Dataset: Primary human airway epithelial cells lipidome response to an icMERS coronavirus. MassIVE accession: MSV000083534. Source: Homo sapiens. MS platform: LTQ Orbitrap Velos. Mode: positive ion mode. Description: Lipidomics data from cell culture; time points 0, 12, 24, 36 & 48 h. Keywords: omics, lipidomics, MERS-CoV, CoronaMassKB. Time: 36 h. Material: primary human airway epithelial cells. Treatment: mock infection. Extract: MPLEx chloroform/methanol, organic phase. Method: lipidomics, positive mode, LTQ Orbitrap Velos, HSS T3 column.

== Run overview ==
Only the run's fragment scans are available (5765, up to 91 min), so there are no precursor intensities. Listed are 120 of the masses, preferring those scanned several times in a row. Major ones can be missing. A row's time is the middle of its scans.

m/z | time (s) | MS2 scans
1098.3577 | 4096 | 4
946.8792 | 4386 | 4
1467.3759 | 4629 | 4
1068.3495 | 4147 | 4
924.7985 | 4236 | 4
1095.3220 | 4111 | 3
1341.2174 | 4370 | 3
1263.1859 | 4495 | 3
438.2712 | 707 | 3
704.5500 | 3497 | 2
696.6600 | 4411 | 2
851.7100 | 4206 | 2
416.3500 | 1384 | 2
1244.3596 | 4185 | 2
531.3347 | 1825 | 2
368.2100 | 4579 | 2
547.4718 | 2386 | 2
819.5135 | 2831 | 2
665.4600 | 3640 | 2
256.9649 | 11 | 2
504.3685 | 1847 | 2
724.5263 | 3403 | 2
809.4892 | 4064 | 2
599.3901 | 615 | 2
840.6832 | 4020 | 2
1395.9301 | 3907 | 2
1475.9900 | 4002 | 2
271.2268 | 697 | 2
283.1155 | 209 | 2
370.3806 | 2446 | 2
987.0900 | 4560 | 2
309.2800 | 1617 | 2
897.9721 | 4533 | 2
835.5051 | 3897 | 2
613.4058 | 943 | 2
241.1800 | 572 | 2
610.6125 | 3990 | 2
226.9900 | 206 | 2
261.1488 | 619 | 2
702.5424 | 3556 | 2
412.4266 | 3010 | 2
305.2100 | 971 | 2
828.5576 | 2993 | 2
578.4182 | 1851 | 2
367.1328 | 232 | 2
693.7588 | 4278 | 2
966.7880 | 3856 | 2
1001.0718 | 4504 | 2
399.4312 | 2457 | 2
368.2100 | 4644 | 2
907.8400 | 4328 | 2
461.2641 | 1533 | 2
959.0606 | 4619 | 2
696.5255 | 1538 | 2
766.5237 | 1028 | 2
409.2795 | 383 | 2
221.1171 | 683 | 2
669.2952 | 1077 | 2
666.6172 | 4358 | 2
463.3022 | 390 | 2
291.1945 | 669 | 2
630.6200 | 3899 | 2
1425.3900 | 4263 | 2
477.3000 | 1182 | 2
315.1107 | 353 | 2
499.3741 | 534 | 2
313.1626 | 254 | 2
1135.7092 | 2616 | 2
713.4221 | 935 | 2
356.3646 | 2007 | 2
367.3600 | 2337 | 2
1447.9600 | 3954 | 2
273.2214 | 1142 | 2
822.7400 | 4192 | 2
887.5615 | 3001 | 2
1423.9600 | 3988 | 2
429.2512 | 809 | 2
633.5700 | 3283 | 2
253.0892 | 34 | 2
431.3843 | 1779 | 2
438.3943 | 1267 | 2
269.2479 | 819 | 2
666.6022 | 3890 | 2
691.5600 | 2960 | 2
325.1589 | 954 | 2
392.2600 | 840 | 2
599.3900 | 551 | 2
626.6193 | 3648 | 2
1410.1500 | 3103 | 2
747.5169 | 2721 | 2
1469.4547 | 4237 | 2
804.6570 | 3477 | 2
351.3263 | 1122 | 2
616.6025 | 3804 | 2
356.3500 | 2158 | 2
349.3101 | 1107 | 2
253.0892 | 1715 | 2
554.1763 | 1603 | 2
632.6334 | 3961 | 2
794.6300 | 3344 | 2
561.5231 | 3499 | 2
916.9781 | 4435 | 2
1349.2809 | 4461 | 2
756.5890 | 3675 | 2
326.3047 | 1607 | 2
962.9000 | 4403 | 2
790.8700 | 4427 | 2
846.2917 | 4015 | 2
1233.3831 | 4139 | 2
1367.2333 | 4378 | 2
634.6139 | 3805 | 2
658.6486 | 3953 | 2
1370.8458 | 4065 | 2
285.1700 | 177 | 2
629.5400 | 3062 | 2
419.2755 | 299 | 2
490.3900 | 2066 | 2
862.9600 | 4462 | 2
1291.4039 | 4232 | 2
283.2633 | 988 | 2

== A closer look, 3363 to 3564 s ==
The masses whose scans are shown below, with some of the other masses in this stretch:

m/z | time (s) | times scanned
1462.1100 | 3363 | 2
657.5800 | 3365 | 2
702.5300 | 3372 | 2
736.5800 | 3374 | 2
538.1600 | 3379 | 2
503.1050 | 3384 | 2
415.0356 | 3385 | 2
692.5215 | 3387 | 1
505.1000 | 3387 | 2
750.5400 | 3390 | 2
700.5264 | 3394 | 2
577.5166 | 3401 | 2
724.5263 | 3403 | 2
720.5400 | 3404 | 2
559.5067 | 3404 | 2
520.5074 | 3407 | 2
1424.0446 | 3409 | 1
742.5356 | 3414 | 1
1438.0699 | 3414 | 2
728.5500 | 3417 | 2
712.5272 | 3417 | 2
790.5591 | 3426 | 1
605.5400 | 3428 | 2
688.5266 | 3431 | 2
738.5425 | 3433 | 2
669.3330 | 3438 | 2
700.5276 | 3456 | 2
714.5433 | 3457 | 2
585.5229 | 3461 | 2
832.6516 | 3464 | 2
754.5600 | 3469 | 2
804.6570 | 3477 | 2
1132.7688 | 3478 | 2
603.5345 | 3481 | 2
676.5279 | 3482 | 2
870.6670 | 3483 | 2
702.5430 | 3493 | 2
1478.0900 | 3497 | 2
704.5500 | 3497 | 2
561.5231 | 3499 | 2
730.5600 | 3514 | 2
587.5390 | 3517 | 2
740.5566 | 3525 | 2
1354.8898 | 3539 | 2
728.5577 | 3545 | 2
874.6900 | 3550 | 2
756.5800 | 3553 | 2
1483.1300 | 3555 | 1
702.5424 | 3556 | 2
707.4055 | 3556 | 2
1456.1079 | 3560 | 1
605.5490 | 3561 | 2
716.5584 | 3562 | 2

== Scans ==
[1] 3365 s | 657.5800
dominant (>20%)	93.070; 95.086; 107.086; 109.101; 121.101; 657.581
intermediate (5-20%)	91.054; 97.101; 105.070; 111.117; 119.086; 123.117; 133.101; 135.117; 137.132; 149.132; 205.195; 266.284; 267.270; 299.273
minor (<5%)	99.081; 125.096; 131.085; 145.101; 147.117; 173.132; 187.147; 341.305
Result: Ion C43H77O4+, likely [M+H-H2O]+ of C43H78O5; structure open. Class: Glycerolipids.
Assigned peaks:
91.054: C7H7+
93.070: C7H9+
95.086: C7H11+
97.101: C7H13+
99.081: C6H11O+
105.070: C8H9+
107.086: C8H11+
109.101: C8H13+
111.117: C8H15+
119.086: C9H11+
121.101: C9H13+
123.117: C9H15+
125.096: C8H13O+
131.085: C10H11+
133.101: C10H13+
135.117: C10H15+
137.132: C10H17+
145.101: C11H13+
147.117: C11H15+
149.132: C11H17+
173.132: C13H17+
187.147: C14H19+
205.195: C15H25+
299.273: C22H35+
341.305: C21H41O3+
657.581: C43H77O4+ (precursor)

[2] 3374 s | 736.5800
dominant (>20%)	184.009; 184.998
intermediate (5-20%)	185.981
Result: Tentative composition C40H83NO8P+. This scan alone may not settle the call.

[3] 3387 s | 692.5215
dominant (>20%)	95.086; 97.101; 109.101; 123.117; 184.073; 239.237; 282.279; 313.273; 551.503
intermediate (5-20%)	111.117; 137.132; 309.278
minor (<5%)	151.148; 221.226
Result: The ion is C37H75NO8P+. Class: Glycerophospholipids.
Assigned peaks:
95.086: C7H11+
97.101: C7H13+
109.101: C8H13+
111.117: C8H15+
123.117: C9H15+
137.132: C10H17+
151.148: C11H19+
184.073: C5H15NO4P+
221.226: C16H29+
239.237: C16H31O+
282.279: C18H36NO+
309.278: C20H37O2+
313.273: C19H37O3+
551.503: C35H67O4+

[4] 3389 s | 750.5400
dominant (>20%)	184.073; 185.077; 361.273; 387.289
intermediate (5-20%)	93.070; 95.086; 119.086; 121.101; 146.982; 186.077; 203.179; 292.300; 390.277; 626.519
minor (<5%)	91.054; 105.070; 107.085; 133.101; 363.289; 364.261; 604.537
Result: The ion is C43H77NO7P+. Class: Glycerophospholipids.
Assigned peaks:
91.054: C7H7+
93.070: C7H9+
95.086: C7H11+
105.070: C8H9+
107.085: C8H11+
119.086: C9H11+
121.101: C9H13+
133.101: C10H13+
184.073: C5H15NO4P+
203.179: C15H23+
292.300: C20H38N+
361.273: C23H37O3+
363.289: C23H39O3+
387.289: C25H39O3+

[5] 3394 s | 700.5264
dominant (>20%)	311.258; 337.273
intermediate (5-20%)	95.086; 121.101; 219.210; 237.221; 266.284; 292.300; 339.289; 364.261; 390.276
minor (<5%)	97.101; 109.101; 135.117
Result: C39H74NO7P, [M+H]+: PE O-34:3 or an isomer (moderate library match). (ether phosphatidylethanolamine).
Assigned peaks:
95.086: C7H11+
97.101: C7H13+
109.101: C8H13+
121.101: C9H13+
135.117: C10H15+
266.284: C18H36N+
311.258: C19H35O3+
337.273: C21H37O3+
339.289: C21H39O3+

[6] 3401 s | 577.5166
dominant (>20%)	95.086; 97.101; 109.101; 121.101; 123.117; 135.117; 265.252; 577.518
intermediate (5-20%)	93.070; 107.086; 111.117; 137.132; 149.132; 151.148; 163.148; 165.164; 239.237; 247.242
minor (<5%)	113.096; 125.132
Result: The ion is C37H69O4+. Class: Glycerolipids.
Assigned peaks:
93.070: C7H9+
95.086: C7H11+
97.101: C7H13+
107.086: C8H11+
109.101: C8H13+
111.117: C8H15+
113.096: C7H13O+
121.101: C9H13+
123.117: C9H15+
125.132: C9H17+
135.117: C10H15+
137.132: C10H17+
149.132: C11H17+
151.148: C11H19+
163.148: C12H19+
165.164: C12H21+
239.237: C16H31O+
247.242: C18H31+
265.252: C18H33O+
577.518: C37H69O4+ (precursor)

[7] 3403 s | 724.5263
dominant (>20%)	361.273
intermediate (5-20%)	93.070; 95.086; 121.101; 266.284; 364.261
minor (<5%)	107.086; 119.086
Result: The ion is C41H75NO7P+. Class: Glycerophospholipids.
Assigned peaks:
93.070: C7H9+
95.086: C7H11+
107.086: C8H11+
119.086: C9H11+
121.101: C9H13+
266.284: C18H36N+
361.273: C23H37O3+

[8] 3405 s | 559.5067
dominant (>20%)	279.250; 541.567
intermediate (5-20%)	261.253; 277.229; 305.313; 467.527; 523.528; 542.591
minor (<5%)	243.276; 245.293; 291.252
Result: Tentative composition C37H67O3+. Another ion of the same compound would help confirm this. Some main peaks are unassigned, so the spectrum may be mixed.

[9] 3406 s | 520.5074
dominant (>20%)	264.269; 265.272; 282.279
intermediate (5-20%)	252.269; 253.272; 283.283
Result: [M+H-H2O]+ of Cer 18:1;O2/16:0, C34H67NO3 (rule-based lipid annotation).
Assigned peaks:
252.269: C17H34N+
264.269: C18H34N+
282.279: C18H36NO+

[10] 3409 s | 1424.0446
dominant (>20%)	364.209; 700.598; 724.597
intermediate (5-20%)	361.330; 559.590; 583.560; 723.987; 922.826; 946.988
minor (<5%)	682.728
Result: Tentative composition C80H149N2O14P2+. Another ion of the same compound would help confirm this. Some main peaks are unassigned, so the spectrum may be mixed.

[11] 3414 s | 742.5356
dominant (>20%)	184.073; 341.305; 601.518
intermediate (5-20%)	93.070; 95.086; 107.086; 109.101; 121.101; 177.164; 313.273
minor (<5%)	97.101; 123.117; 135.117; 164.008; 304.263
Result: The ion is C41H77NO8P+. Class: Glycerophospholipids.
Assigned peaks:
93.070: C7H9+
95.086: C7H11+
97.101: C7H13+
107.086: C8H11+
109.101: C8H13+
121.101: C9H13+
123.117: C9H15+
135.117: C10H15+
177.164: C13H21+
184.073: C5H15NO4P+
304.263: C20H34NO+
313.273: C19H37O3+
341.305: C21H41O3+
601.518: C39H69O4+

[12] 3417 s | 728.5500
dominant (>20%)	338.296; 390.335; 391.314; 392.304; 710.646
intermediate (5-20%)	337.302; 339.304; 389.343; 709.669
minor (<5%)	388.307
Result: Tentative formulas, best first: C41H80NO5P2+, score 0.12.

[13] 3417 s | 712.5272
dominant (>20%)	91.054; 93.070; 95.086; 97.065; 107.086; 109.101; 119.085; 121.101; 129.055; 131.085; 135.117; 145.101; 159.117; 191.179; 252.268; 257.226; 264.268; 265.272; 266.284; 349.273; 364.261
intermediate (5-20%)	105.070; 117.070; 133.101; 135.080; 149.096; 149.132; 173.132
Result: The ion is C40H75NO7P+. Class: Glycerophospholipids.
Assigned peaks:
91.054: C7H7+
93.070: C7H9+
95.086: C7H11+
97.065: C6H9O+
105.070: C8H9+
107.086: C8H11+
109.101: C8H13+
117.070: C9H9+
119.085: C9H11+
121.101: C9H13+
129.055: C6H9O3+
131.085: C10H11+
133.101: C10H13+
135.080: C9H11O+
135.117: C10H15+
145.101: C11H13+
149.096: C10H13O+
149.132: C11H17+
159.117: C12H15+
173.132: C13H17+
191.179: C14H23+
252.268: C17H34N+
257.226: C19H29+
264.268: C18H34N+
266.284: C18H36N+
349.273: C22H37O3+

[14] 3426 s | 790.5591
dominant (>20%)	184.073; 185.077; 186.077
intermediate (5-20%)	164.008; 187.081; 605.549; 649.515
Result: Tentatively the lipid PS 36:1 (C42H80NO10P, [M+H]+). This spectrum alone may not be enough to confirm it.
Assigned peaks:
184.073: C5H15NO4P+
605.549: C39H73O4+
649.515: C36H74O7P+

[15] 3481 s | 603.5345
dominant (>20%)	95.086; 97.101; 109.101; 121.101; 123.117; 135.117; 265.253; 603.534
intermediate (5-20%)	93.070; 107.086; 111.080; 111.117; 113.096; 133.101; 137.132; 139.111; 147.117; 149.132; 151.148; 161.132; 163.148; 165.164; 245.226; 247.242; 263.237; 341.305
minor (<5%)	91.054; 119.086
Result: Ion C39H71O4+, likely [M+H-H2O]+ of C39H72O5; structure open. Class: Glycerolipids.
Assigned peaks:
91.054: C7H7+
93.070: C7H9+
95.086: C7H11+
97.101: C7H13+
107.086: C8H11+
109.101: C8H13+
111.080: C7H11O+
111.117: C8H15+
113.096: C7H13O+
119.086: C9H11+
121.101: C9H13+
123.117: C9H15+
133.101: C10H13+
135.117: C10H15+
137.132: C10H17+
139.111: C9H15O+
147.117: C11H15+
149.132: C11H17+
151.148: C11H19+
161.132: C12H17+
163.148: C12H19+
165.164: C12H21+
245.226: C18H29+
247.242: C18H31+
263.237: C18H31O+
265.253: C18H33O+
341.305: C21H41O3+
603.534: C39H71O4+ (precursor)

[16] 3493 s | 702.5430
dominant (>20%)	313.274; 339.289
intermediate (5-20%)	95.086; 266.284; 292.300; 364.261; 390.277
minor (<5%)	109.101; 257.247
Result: The ion is C39H77NO7P+. Class: Glycerophospholipids.
Assigned peaks:
95.086: C7H11+
109.101: C8H13+
257.247: C16H33O2+
266.284: C18H36N+
292.300: C20H38N+
313.274: C19H37O3+
339.289: C21H39O3+
390.277: C20H41NO4P+

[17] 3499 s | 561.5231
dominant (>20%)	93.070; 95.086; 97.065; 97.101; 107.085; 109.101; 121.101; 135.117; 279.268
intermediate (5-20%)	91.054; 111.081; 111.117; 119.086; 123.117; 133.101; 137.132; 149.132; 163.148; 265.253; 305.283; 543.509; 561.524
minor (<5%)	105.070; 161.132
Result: Ion C37H69O3+, likely [M+H]+ of C37H68O3; structure open.
Assigned peaks:
91.054: C7H7+
93.070: C7H9+
95.086: C7H11+
97.065: C6H9O+
97.101: C7H13+
105.070: C8H9+
107.085: C8H11+
109.101: C8H13+
111.081: C7H11O+
111.117: C8H15+
119.086: C9H11+
121.101: C9H13+
123.117: C9H15+
133.101: C10H13+
135.117: C10H15+
137.132: C10H17+
149.132: C11H17+
161.132: C12H17+
163.148: C12H19+
265.253: C18H33O+
279.268: C19H35O+
305.283: C21H37O+
561.524: C37H69O3+ (precursor)

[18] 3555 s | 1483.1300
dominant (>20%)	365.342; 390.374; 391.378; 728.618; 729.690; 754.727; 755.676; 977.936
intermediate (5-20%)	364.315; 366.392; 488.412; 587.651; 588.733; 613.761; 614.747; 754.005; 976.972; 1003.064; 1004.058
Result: Tentative composition C81H162NO17P2+. Some main peaks are unassigned, so the spectrum may be mixed.

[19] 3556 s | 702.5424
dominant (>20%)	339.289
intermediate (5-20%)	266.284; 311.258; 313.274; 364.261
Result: Ion C39H77NO7P+, likely [M+H]+ of C39H76NO7P; structure open. Class: Glycerophospholipids.
Assigned peaks:
266.284: C18H36N+
311.258: C19H35O3+
313.274: C19H37O3+
339.289: C21H39O3+

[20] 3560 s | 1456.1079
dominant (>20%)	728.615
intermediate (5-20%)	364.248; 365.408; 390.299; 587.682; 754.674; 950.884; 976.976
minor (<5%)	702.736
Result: Tentative composition C82H157N2O14P2+. Another ion of the same compound would help confirm this. Some main peaks are unassigned, so the spectrum may be mixed.

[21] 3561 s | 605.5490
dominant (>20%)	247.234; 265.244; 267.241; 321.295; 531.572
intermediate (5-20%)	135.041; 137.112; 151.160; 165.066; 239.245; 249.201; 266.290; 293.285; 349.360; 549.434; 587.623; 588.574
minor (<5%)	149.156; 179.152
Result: Tentative composition C39H73O4+.

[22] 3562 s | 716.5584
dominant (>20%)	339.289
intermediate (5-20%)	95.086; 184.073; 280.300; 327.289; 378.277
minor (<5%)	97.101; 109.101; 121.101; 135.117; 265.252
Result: Ion C40H79NO7P+, likely [M+H]+ of C40H78NO7P; structure open. Class: Glycerophospholipids.
Assigned peaks:
95.086: C7H11+
97.101: C7H13+
109.101: C8H13+
121.101: C9H13+
135.117: C10H15+
184.073: C5H15NO4P+
265.252: C18H33O+
280.300: C19H38N+
327.289: C20H39O3+
339.289: C21H39O3+

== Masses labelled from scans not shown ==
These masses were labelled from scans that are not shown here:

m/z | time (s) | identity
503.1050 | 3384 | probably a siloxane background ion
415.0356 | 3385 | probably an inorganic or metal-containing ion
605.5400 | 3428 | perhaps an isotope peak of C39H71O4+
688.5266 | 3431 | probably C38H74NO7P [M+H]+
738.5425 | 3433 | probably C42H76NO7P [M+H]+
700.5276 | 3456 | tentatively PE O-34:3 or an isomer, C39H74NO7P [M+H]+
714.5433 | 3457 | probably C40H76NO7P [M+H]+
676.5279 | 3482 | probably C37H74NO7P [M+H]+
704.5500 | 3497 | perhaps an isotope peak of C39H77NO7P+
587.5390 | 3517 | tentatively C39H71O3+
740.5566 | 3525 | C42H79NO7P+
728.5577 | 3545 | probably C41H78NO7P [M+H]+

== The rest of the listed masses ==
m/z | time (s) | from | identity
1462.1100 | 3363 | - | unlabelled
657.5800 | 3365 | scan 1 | probably C43H78O5 [M+H-H2O]+
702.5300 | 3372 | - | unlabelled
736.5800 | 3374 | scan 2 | tentatively C40H83NO8P+
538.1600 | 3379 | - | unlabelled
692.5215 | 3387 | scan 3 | C37H75NO8P+
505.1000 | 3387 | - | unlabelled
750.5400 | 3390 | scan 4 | C43H77NO7P+
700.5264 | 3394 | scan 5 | tentatively PE O-34:3 or an isomer, C39H74NO7P [M+H]+
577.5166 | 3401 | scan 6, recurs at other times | C37H69O4+ (perhaps background, or a peak's tail)
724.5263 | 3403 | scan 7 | C41H75NO7P+
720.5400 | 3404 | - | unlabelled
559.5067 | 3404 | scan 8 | tentatively C37H67O3+ (the spectrum may be mixed)
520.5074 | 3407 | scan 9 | Cer 18:1;O2/16:0, C34H67NO3 [M+H-H2O]+
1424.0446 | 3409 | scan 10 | tentatively C80H149N2O14P2+ (the spectrum may be mixed)
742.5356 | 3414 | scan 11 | C41H77NO8P+
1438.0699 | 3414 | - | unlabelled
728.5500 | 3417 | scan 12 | unlabelled
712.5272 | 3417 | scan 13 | C40H75NO7P+
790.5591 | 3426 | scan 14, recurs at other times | tentatively PS 36:1, C42H80NO10P [M+H]+ (perhaps background, or a peak's tail)
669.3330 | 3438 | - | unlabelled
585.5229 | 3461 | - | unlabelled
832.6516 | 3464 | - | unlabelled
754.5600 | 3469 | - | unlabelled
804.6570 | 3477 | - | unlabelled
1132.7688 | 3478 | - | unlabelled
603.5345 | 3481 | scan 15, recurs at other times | probably C39H72O5 [M+H-H2O]+ (perhaps background, or a peak's tail)
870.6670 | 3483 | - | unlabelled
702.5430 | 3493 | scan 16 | C39H77NO7P+
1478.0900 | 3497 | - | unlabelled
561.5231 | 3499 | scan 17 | probably C37H68O3 [M+H]+
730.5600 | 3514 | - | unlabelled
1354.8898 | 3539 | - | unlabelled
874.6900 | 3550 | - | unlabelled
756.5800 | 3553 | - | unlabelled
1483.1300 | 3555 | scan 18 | tentatively C81H162NO17P2+ (the spectrum may be mixed)
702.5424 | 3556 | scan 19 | probably C39H76NO7P [M+H]+
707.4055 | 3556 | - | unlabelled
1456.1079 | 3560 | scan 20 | tentatively C82H157N2O14P2+ (the spectrum may be mixed)
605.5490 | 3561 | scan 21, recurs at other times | tentatively C39H73O4+ (perhaps background, or a peak's tail)
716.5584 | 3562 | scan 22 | probably C40H78NO7P [M+H]+